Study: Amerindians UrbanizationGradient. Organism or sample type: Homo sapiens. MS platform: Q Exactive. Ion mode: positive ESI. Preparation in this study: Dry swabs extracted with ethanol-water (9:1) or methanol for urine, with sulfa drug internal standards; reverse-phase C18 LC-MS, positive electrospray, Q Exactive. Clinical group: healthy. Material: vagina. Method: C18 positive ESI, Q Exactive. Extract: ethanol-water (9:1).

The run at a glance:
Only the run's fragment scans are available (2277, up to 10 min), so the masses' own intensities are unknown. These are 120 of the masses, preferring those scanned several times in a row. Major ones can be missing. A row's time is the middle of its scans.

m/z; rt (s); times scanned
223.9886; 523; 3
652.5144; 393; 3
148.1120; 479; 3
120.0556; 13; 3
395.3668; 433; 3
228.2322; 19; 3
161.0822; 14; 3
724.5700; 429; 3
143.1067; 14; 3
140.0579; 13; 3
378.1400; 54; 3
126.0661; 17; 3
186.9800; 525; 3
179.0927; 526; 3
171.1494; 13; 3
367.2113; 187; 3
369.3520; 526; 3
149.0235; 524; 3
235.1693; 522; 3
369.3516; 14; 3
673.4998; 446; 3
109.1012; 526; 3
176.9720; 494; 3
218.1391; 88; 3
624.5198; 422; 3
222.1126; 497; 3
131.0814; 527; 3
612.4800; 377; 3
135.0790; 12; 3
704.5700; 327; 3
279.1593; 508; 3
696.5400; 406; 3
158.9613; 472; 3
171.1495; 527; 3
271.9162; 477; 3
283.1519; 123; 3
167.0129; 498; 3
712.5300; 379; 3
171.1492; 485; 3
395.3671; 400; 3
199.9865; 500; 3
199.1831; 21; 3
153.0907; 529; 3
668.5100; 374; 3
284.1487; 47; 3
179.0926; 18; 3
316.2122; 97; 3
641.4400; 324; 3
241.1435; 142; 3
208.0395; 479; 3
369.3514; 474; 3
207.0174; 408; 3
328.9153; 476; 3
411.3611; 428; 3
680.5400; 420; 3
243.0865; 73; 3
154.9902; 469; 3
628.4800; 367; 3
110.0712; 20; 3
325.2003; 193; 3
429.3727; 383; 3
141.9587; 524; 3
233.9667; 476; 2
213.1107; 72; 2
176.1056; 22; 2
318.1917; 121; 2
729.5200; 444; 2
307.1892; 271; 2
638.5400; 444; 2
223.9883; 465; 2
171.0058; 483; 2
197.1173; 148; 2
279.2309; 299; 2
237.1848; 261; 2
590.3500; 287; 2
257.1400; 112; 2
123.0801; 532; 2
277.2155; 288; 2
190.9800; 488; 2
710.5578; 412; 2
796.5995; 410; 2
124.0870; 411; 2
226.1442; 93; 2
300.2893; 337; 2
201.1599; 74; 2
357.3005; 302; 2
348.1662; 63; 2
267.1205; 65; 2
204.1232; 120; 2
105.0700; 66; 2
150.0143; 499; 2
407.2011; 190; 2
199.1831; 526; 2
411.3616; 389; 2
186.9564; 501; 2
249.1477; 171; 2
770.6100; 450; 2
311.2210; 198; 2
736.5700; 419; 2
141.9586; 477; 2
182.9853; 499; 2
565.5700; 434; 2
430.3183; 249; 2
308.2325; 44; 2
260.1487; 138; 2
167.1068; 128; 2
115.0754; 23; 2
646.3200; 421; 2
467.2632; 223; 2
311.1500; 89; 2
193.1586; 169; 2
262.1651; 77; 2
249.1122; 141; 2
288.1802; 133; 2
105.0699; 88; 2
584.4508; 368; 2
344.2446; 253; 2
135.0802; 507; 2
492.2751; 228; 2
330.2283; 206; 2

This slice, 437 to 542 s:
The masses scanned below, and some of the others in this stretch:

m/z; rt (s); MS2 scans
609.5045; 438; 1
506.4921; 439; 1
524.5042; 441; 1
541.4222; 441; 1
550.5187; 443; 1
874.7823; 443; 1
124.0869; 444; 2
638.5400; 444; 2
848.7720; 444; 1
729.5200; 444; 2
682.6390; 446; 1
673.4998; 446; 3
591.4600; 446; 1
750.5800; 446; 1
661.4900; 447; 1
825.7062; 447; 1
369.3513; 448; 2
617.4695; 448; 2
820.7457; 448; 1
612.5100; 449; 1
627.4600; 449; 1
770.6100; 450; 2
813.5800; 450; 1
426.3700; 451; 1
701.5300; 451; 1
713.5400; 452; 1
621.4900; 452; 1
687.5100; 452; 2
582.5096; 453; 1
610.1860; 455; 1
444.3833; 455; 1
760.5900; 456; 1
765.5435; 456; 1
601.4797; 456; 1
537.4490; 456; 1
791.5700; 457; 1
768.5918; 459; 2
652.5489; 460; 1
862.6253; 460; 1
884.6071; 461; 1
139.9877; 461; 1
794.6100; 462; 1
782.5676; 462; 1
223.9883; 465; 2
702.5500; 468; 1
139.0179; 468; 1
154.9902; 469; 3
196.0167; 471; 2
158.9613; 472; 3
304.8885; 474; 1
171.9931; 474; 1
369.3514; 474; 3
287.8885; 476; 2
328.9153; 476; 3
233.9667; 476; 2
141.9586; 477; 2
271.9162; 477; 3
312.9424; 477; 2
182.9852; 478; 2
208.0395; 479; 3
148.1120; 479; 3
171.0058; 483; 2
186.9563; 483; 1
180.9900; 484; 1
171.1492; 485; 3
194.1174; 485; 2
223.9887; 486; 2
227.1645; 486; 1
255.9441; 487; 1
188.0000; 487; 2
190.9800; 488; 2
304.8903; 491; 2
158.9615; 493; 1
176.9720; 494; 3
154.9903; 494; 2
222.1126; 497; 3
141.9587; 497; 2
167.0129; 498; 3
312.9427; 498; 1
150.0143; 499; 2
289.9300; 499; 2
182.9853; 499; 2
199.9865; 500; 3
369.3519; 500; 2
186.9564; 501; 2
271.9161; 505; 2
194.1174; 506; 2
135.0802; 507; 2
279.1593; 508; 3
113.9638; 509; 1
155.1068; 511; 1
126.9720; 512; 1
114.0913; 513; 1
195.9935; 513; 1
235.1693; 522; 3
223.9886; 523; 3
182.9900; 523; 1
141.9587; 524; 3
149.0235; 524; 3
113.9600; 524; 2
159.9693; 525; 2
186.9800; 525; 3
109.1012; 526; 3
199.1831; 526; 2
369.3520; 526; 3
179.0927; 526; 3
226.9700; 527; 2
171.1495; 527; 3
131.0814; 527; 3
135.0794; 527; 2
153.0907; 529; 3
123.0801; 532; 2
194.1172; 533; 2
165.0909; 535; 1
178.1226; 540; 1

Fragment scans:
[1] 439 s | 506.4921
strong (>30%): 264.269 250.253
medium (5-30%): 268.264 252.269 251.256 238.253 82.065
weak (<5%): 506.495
Cer 33:1;O2, C33H65NO3, [M+H-H2O]+; ceramide by its class-specific fragments.
Peak formulas, by exact mass: m/z 506.495 C33H64NO2+ (precursor); m/z 268.264 C17H34NO+; m/z 264.269 C18H34N+; m/z 252.269 C17H34N+; m/z 250.253 C17H32N+; m/z 238.253 C16H32N+; m/z 82.065 C5H8N+

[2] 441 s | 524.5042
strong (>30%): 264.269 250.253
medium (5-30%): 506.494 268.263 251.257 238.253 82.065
Comes out with scan 1, and the two masses fit one molecule, C33H65NO3, as [M+H-H2O]+ there and [M+H]+ here. Level 3: Cer 33:1;O2 | C33H65NO3 | [M+H]+.
Peak formulas, by exact mass: m/z 506.494 C33H64NO2+ loss of H2O; m/z 268.263 C17H34NO+; m/z 264.269 C18H34N+; m/z 250.253 C17H32N+; m/z 238.253 C16H32N+; m/z 82.065 C5H8N+

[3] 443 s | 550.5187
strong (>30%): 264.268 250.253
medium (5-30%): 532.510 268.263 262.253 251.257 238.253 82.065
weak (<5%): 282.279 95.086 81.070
Cer 35:2;O2, C35H67NO3, [M+H]+; ceramide by its class-specific fragments.
Peak formulas, by exact mass: m/z 532.510 C35H66NO2+ loss of H2O; m/z 282.279 C18H36NO+; m/z 268.263 C17H34NO+; m/z 264.268 C18H34N+; m/z 262.253 C18H32N+; m/z 250.253 C17H32N+; m/z 238.253 C16H32N+; m/z 95.086 C7H11+; m/z 82.065 C5H8N+; m/z 81.070 C6H9+

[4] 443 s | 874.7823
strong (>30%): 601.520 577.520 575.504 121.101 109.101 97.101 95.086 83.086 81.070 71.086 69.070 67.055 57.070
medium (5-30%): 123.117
Level 3: TG 52:3 | C55H100O6 | [M+NH4]+.
Peak formulas, by exact mass: m/z 601.520 C39H69O4+; m/z 577.520 C37H69O4+; m/z 575.504 C37H67O4+; m/z 123.117 C9H15+; m/z 109.101 C8H13+; m/z 97.101 C7H13+; m/z 95.086 C7H11+; m/z 83.086 C6H11+; m/z 81.070 C6H9+; m/z 71.086 C5H11+; m/z 69.070 C5H9+; m/z 67.055 C5H7+; m/z 57.070 C4H9+

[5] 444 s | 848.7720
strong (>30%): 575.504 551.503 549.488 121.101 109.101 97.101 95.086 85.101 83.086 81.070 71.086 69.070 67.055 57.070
Lipid: TG 50:2 (C53H98O6, [M+NH4]+).
Peak formulas, by exact mass: m/z 575.504 C37H67O4+; m/z 551.503 C35H67O4+; m/z 549.488 C35H65O4+; m/z 109.101 C8H13+; m/z 97.101 C7H13+; m/z 95.086 C7H11+; m/z 85.101 C6H13+; m/z 83.086 C6H11+; m/z 81.070 C6H9+; m/z 71.086 C5H11+; m/z 69.070 C5H9+; m/z 67.055 C5H7+; m/z 57.070 C4H9+

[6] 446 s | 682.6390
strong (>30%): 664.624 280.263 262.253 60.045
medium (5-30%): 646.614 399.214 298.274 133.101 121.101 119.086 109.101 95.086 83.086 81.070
Tentative composition C42H84NO5+. A better scan would help confirm this. (p = 0.64).
Peak formulas, by exact mass: m/z 664.624 C42H82NO4+ loss of H2O; m/z 646.614 C42H80NO3+ loss of 2 H2O; m/z 298.274 C18H36NO2+; m/z 280.263 C18H34NO+; m/z 262.253 C18H32N+; m/z 119.086 C9H11+; m/z 109.101 C8H13+; m/z 95.086 C7H11+; m/z 83.086 C6H11+; m/z 81.070 C6H9+; m/z 60.045 C2H6NO+

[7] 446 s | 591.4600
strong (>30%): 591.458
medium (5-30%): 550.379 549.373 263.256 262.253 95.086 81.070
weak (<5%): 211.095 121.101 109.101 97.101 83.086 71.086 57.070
Small ions: 109.101 C8H13+, 97.101 C7H13+, 95.086 C7H11+, 83.086 C6H11+, 81.070 C6H9+, 71.086 C5H11+, 57.070 C4H9+. No confident formula. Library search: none.

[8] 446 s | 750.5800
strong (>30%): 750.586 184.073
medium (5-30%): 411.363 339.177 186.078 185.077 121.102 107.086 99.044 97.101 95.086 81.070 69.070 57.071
Small ions: 107.086 C8H11+, 97.101 C7H13+, 95.086 C7H11+, 81.070 C6H9+, 69.070 C5H9+, 57.071 C4H9+. No confident formula. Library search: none.

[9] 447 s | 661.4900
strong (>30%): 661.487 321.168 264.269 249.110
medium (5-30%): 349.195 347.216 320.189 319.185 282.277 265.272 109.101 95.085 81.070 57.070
Small ions: 109.101 C8H13+, 95.085 C7H11+, 81.070 C6H9+, 57.070 C4H9+. No confident formula. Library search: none.

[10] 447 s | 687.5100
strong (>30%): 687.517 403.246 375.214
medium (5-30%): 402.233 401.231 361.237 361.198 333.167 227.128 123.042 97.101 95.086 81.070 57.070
Small ions: 97.101 C7H13+, 95.086 C7H11+, 81.070 C6H9+, 57.070 C4H9+. No confident formula. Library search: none.

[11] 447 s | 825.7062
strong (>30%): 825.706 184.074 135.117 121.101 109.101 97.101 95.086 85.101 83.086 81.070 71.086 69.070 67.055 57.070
Small ions: 135.117 C10H15+, 109.101 C8H13+, 97.101 C7H13+, 95.086 C7H11+, 85.101 C6H13+, 83.086 C6H11+, 81.070 C6H9+, 71.086 C5H11+, 69.070 C5H9+, 67.055 C5H7+, 57.070 C4H9+. No confident formula. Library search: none.

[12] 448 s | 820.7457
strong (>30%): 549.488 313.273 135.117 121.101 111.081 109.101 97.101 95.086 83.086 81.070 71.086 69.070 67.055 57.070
Small ions: 135.117 C10H15+, 109.101 C8H13+, 97.101 C7H13+, 95.086 C7H11+, 83.086 C6H11+, 81.070 C6H9+, 71.086 C5H11+, 69.070 C5H9+, 67.055 C5H7+, 57.070 C4H9+. No confident formula. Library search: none.

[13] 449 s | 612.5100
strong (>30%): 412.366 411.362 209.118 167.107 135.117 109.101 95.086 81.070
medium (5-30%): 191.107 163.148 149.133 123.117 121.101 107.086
Small ions: 163.148 C12H19+, 149.133 C11H17+, 135.117 C10H15+, 123.117 C9H15+, 109.101 C8H13+, 107.086 C8H11+, 95.086 C7H11+, 81.070 C6H9+. No confident formula. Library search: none.

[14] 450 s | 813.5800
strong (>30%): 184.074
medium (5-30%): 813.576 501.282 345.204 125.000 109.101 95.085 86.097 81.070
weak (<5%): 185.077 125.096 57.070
Small ions: 109.101 C8H13+, 95.085 C7H11+, 86.097 C5H12N+, 81.070 C6H9+. No confident formula. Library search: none.

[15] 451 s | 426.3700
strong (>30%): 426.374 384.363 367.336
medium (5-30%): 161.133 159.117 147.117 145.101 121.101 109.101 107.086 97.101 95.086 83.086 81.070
Tentative composition C29H48NO+. (p = 0.76). Class: Steroids and steroid derivatives.
Possible structures (probability): CC(=O)NC1CCC2(C)C(=CC=C3C2CCC2(C)C3CCC2C(C)CCCC(C)C)C1 as [M+H]+ 0.07; CC(=O)NC1CC2C3CCC(C(C)CCCC(C)C)C3(C)CCC2C2(C)CCC(O)CC12O as [M+H-2H2O]+ 0.04; not listed 0.89
Peak formulas, by exact mass: m/z 426.374 C29H48NO+ (precursor); m/z 384.363 C27H46N+ loss of C2H2O; m/z 367.336 C27H43+ loss of C2H5NO; m/z 161.133 C12H17+; m/z 159.117 C12H15+; m/z 147.117 C11H15+; m/z 145.101 C11H13+; m/z 109.101 C8H13+; m/z 107.086 C8H11+; m/z 97.101 C7H13+; m/z 95.086 C7H11+; m/z 83.086 C6H11+; m/z 81.070 C6H9+

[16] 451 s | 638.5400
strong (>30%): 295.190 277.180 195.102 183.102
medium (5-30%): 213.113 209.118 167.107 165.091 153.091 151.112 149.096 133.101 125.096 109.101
Tentative composition C38H72NO6+. (p = 0.56).
Peak formulas, by exact mass: m/z 295.190 C17H27O4+; m/z 277.180 C17H25O3+; m/z 213.113 C11H17O4+; m/z 209.118 C12H17O3+; m/z 195.102 C11H15O3+; m/z 183.102 C10H15O3+; m/z 167.107 C10H15O2+; m/z 165.091 C10H13O2+; m/z 153.091 C9H13O2+; m/z 151.112 C10H15O+; m/z 149.096 C10H13O+; m/z 109.101 C8H13+

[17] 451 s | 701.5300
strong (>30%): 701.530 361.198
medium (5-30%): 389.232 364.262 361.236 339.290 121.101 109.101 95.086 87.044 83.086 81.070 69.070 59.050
Small ions: 109.101 C8H13+, 95.086 C7H11+, 87.044 C4H7O2+, 83.086 C6H11+, 81.070 C6H9+, 69.070 C5H9+, 59.050 C3H7O+. No confident formula. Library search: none.

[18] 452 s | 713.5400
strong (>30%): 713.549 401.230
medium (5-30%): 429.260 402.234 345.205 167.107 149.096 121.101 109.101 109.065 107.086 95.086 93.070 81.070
Small ions: 109.101 C8H13+, 107.086 C8H11+, 95.086 C7H11+, 93.070 C7H9+, 81.070 C6H9+. No confident formula. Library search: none.

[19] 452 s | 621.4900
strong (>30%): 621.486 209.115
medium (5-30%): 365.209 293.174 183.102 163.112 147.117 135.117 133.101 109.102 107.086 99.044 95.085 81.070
Small ions: 163.112 C11H15O+, 147.117 C11H15+, 135.117 C10H15+, 109.102 C8H13+, 107.086 C8H11+, 95.085 C7H11+, 81.070 C6H9+. No confident formula. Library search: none.

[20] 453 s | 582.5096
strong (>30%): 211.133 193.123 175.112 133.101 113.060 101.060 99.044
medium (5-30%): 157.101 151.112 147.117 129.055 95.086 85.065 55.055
Ranked ion formulas (unconfirmed): C35H68NO5+ 0.86. If right, neutral C35H64O5, [M+NH4]+. Under C35H68NO5+: assigned product ions: 211.133 C12H19O3+, 193.123 C12H17O2+, 175.112 C12H15O+, 157.101 C12H13+, 151.112 C10H15O+, 147.117 C11H15+, 129.055 C6H9O3+, 113.060 C6H9O2+, 101.060 C5H9O2+, 99.044 C5H7O2+, 95.086 C7H11+, 85.065 C5H9O+, 55.055 C4H7+. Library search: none.

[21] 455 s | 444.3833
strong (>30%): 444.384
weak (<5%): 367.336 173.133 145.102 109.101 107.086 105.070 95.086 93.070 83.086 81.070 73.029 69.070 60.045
Tentative composition C29H50NO2+. A better scan would help confirm this. (p = 0.63).
Peak formulas, by exact mass: m/z 444.384 C29H50NO2+ (precursor); m/z 367.336 C27H43+ loss of C2H7NO2; m/z 173.133 C13H17+; m/z 145.102 C11H13+; m/z 109.101 C8H13+; m/z 107.086 C8H11+; m/z 105.070 C8H9+; m/z 95.086 C7H11+; m/z 93.070 C7H9+; m/z 83.086 C6H11+; m/z 81.070 C6H9+; m/z 73.029 C3H5O2+; m/z 69.070 C5H9+; m/z 60.045 C2H6NO+

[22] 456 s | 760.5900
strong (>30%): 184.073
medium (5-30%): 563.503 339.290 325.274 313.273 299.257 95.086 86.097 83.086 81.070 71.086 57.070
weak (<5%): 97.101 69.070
Tentative composition C42H83NO8P+. (p = 0.86). Class: Glycerophospholipids. A better scan would help confirm this.
Peak formulas, by exact mass: m/z 563.503 C36H67O4+ loss of C6H16NO4P; m/z 339.290 C21H39O3+; m/z 325.274 C20H37O3+; m/z 313.273 C19H37O3+; m/z 299.257 C18H35O3+; m/z 184.073 C5H15NO4P+; m/z 97.101 C7H13+; m/z 95.086 C7H11+; m/z 86.097 C5H12N+; m/z 83.086 C6H11+; m/z 81.070 C6H9+; m/z 71.086 C5H11+; m/z 69.070 C5H9+; m/z 57.070 C4H9+

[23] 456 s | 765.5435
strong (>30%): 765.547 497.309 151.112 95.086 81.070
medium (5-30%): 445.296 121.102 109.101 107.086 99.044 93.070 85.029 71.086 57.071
Small ions: 151.112 C10H15O+, 109.101 C8H13+, 107.086 C8H11+, 95.086 C7H11+, 93.070 C7H9+, 85.029 C4H5O2+, 81.070 C6H9+, 71.086 C5H11+, 57.071 C4H9+. No confident formula. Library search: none.

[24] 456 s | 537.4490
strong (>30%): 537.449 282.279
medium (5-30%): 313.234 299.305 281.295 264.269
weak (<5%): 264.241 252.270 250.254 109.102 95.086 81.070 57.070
Small ions: 95.086 C7H11+, 81.070 C6H9+. No confident formula. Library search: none.

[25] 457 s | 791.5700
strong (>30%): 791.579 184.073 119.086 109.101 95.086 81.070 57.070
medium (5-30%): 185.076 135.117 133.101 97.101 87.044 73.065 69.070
Small ions: 135.117 C10H15+, 119.086 C9H11+, 109.101 C8H13+, 97.101 C7H13+, 95.086 C7H11+, 87.044 C4H7O2+, 81.070 C6H9+, 73.065 C4H9O+, 69.070 C5H9+, 57.070 C4H9+. No confident formula. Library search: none.

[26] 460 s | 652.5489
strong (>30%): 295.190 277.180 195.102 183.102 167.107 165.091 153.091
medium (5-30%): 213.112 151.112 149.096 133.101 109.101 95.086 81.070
Tentative composition C39H74NO6+. (p = 0.56).
Peak formulas, by exact mass: m/z 295.190 C17H27O4+; m/z 277.180 C17H25O3+; m/z 213.112 C11H17O4+; m/z 195.102 C11H15O3+; m/z 183.102 C10H15O3+; m/z 167.107 C10H15O2+; m/z 165.091 C10H13O2+; m/z 153.091 C9H13O2+; m/z 151.112 C10H15O+; m/z 149.096 C10H13O+; m/z 109.101 C8H13+; m/z 95.086 C7H11+; m/z 81.070 C6H9+

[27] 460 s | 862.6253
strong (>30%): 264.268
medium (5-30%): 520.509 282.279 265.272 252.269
C46H87NO13, seen as [M+H]+: Hex2Cer 18:1;O2/16:0.
Peak formulas, by exact mass: m/z 520.509 C34H66NO2+; m/z 282.279 C18H36NO+; m/z 264.268 C18H34N+; m/z 252.269 C17H34N+

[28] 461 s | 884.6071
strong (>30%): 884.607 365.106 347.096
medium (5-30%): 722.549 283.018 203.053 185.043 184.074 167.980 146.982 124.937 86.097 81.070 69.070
Comes out with scan 27, and together they fit one molecule, C46H87NO13, as [M+H]+ there and [M+Na]+ here. Going by this scan only: Small ions: 86.097 C5H12N+, 81.070 C6H9+, 69.070 C5H9+. No confident formula. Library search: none.

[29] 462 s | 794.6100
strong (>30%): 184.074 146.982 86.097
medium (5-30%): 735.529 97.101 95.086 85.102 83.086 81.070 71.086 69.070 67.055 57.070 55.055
Likely formula C46H84NO7P ([M+H]+, ion C46H85NO7P+). A better scan would help confirm this. (p = 0.76).
Peak formulas, by exact mass: m/z 735.529 C43H76O7P+ loss of C3H9N; m/z 184.074 C5H15NO4P+; m/z 97.101 C7H13+; m/z 95.086 C7H11+; m/z 86.097 C5H12N+; m/z 85.102 C6H13+; m/z 83.086 C6H11+; m/z 81.070 C6H9+; m/z 71.086 C5H11+; m/z 69.070 C5H9+; m/z 67.055 C5H7+; m/z 57.070 C4H9+; m/z 55.055 C4H7+

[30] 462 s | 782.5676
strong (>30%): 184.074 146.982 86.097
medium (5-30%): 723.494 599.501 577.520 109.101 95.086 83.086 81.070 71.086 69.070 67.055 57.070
Likely formula C42H82NO8P ([M+Na]+, ion C42H82NNaO8P+). (p = 0.73). Class: Glycerophospholipids.
Peak formulas, by exact mass: m/z 723.494 C39H73NaO8P+ loss of C3H9N; m/z 146.982 C2H5NaO4P+; m/z 109.101 C8H13+; m/z 95.086 C7H11+; m/z 86.097 C5H12N+; m/z 83.086 C6H11+; m/z 81.070 C6H9+; m/z 71.086 C5H11+; m/z 69.070 C5H9+; m/z 67.055 C5H7+; m/z 57.070 C4H9+

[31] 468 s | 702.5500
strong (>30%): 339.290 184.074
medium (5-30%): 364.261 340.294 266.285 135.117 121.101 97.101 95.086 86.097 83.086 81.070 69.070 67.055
Small ions: 135.117 C10H15+, 97.101 C7H13+, 95.086 C7H11+, 86.097 C5H12N+, 83.086 C6H11+, 81.070 C6H9+, 69.070 C5H9+, 67.055 C5H7+. No confident formula. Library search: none.

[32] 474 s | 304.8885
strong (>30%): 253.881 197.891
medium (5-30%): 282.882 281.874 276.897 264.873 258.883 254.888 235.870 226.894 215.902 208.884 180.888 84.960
Reads as inorganic or metal-containing ion. (p = 0.80)

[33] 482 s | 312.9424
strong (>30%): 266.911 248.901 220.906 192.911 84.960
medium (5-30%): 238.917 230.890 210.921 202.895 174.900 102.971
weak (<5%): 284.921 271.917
Reads as inorganic or metal-containing ion. (p = 0.80)

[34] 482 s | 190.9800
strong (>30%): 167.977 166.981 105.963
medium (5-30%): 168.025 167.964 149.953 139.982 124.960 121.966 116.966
Reads as inorganic or metal-containing ion. (p = 0.80)

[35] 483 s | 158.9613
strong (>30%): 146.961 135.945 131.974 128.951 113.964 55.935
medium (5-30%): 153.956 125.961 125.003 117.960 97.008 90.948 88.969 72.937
Reads as salt cluster ion. (p = 0.80)

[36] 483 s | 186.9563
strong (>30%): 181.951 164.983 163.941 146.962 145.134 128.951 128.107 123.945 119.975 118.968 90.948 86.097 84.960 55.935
Reads as inorganic or metal-containing ion. (p = 0.80)

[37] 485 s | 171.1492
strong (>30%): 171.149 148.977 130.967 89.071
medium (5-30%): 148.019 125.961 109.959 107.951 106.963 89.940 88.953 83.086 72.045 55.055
Tentative composition C9H19N2O+. Some main peaks are unassigned, so the spectrum may be mixed.

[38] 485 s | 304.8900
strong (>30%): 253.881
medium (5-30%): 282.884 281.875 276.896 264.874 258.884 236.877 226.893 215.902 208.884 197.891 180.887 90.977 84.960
Reads as inorganic or metal-containing ion. (p = 0.80)

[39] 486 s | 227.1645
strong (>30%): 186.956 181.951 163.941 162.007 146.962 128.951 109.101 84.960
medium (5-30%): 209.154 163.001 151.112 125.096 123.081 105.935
Tentative composition C13H23O3+. Some main peaks are unassigned, so the spectrum may be mixed.

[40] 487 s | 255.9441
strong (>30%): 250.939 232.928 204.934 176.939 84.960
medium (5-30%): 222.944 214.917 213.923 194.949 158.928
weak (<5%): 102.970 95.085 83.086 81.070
Reads as inorganic or metal-containing ion. (p = 0.80)

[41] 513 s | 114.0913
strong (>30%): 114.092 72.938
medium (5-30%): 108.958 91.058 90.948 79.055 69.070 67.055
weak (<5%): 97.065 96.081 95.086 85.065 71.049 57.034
The ion is C6H12NO+.

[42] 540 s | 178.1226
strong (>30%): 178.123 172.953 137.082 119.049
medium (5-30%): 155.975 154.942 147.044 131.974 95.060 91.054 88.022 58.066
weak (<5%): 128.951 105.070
Tentative composition C11H16NO+. This ion alone may not settle the call.

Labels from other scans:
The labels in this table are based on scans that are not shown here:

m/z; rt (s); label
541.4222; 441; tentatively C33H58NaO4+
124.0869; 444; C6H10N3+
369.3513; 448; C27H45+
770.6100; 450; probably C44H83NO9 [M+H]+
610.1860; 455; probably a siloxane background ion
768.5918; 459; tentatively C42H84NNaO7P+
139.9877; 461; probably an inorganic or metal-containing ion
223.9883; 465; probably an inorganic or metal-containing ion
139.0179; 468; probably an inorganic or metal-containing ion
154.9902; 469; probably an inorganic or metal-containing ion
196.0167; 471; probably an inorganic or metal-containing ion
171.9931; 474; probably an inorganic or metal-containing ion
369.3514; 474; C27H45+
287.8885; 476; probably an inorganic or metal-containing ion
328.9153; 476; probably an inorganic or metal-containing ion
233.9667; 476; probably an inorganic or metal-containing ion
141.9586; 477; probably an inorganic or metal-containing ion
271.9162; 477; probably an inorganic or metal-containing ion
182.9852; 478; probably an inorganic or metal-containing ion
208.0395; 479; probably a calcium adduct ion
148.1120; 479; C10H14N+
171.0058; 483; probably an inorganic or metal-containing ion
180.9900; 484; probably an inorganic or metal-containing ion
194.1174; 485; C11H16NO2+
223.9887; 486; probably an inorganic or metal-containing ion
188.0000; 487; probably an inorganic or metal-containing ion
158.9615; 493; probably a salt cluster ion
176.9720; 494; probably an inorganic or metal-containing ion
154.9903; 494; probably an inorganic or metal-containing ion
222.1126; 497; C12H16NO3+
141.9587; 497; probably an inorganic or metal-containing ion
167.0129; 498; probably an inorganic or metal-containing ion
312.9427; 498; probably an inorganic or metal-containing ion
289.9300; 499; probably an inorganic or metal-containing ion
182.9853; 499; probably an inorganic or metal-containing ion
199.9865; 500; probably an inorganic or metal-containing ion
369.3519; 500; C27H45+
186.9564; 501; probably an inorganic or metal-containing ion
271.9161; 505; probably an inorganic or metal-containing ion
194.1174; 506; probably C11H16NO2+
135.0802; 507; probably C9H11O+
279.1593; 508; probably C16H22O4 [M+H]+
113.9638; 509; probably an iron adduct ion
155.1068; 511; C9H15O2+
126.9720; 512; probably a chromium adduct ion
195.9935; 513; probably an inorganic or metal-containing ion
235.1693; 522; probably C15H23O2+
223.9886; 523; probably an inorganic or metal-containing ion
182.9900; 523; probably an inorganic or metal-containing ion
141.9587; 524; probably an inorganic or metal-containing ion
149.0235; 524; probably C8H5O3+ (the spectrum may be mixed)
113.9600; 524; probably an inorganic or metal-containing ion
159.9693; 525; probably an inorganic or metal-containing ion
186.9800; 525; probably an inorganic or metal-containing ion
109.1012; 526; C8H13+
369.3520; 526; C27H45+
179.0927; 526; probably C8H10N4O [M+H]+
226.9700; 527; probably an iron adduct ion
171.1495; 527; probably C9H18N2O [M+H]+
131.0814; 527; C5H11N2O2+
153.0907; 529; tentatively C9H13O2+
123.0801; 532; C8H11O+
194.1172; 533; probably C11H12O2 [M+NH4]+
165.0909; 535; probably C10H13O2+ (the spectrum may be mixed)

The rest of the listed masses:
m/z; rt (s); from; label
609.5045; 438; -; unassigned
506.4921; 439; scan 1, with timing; probably [M+H-H2O]+ of the molecule that gives 524.5042 (Cer 33:1;O2)
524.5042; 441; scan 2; Cer 33:1;O2, C33H65NO3 [M+H]+
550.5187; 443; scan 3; Cer 35:2;O2, C35H67NO3 [M+H]+
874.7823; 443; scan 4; TG 52:3, C55H100O6 [M+NH4]+
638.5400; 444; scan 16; tentatively C38H72NO6+
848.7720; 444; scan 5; TG 50:2, C53H98O6 [M+NH4]+
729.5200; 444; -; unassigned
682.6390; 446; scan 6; tentatively C42H84NO5+
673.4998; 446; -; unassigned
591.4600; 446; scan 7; unassigned
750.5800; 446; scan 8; unassigned
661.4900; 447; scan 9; unassigned
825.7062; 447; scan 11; unassigned
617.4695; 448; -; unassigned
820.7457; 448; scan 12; unassigned
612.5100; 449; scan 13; unassigned
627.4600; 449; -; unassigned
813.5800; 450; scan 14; unassigned
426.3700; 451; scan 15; tentatively C29H48NO+
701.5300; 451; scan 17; unassigned
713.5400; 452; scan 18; unassigned
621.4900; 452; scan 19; unassigned
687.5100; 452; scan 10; unassigned
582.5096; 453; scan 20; unassigned
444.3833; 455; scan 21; tentatively C29H50NO2+
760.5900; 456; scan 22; tentatively C42H83NO8P+
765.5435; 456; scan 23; unassigned
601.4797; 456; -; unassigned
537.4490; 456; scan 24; unassigned
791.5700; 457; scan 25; unassigned
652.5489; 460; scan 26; tentatively C39H74NO6+
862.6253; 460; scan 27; putatively Hex2Cer 18:1;O2/16:0, C46H87NO13 [M+H]+
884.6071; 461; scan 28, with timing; probably [M+Na]+ of the molecule that gives 862.6253 (putatively Hex2Cer 18:1;O2/16:0)
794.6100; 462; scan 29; probably C46H84NO7P [M+H]+
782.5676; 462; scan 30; probably C42H82NO8P [M+Na]+
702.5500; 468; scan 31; unassigned
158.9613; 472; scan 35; probably a salt cluster ion
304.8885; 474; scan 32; probably an inorganic or metal-containing ion
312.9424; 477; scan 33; probably an inorganic or metal-containing ion
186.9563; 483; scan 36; probably an inorganic or metal-containing ion
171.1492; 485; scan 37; tentatively C9H19N2O+ (the spectrum may be mixed)
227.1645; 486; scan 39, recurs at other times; tentatively C13H23O3+ (the spectrum may be mixed) (perhaps background, or a peak's tail)
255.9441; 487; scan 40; probably an inorganic or metal-containing ion
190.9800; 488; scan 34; probably an inorganic or metal-containing ion
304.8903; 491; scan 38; probably an inorganic or metal-containing ion
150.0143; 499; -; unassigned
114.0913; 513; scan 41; probably C6H12NO+
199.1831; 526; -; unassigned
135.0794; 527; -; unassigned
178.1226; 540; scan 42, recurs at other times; tentatively C11H16NO+ (perhaps background, or a peak's tail)

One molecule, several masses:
- At 441 s, 2 masses probably come from one molecule, Cer 33:1;O2 (C33H65NO3): 524.5042 [M+H]+ and 506.4921 [M+H-H2O]+.
- At 460 s, 2 masses probably come from one molecule, putatively Hex2Cer 18:1;O2/16:0 (C46H87NO13): 862.6253 [M+H]+ and 884.6071 [M+Na]+.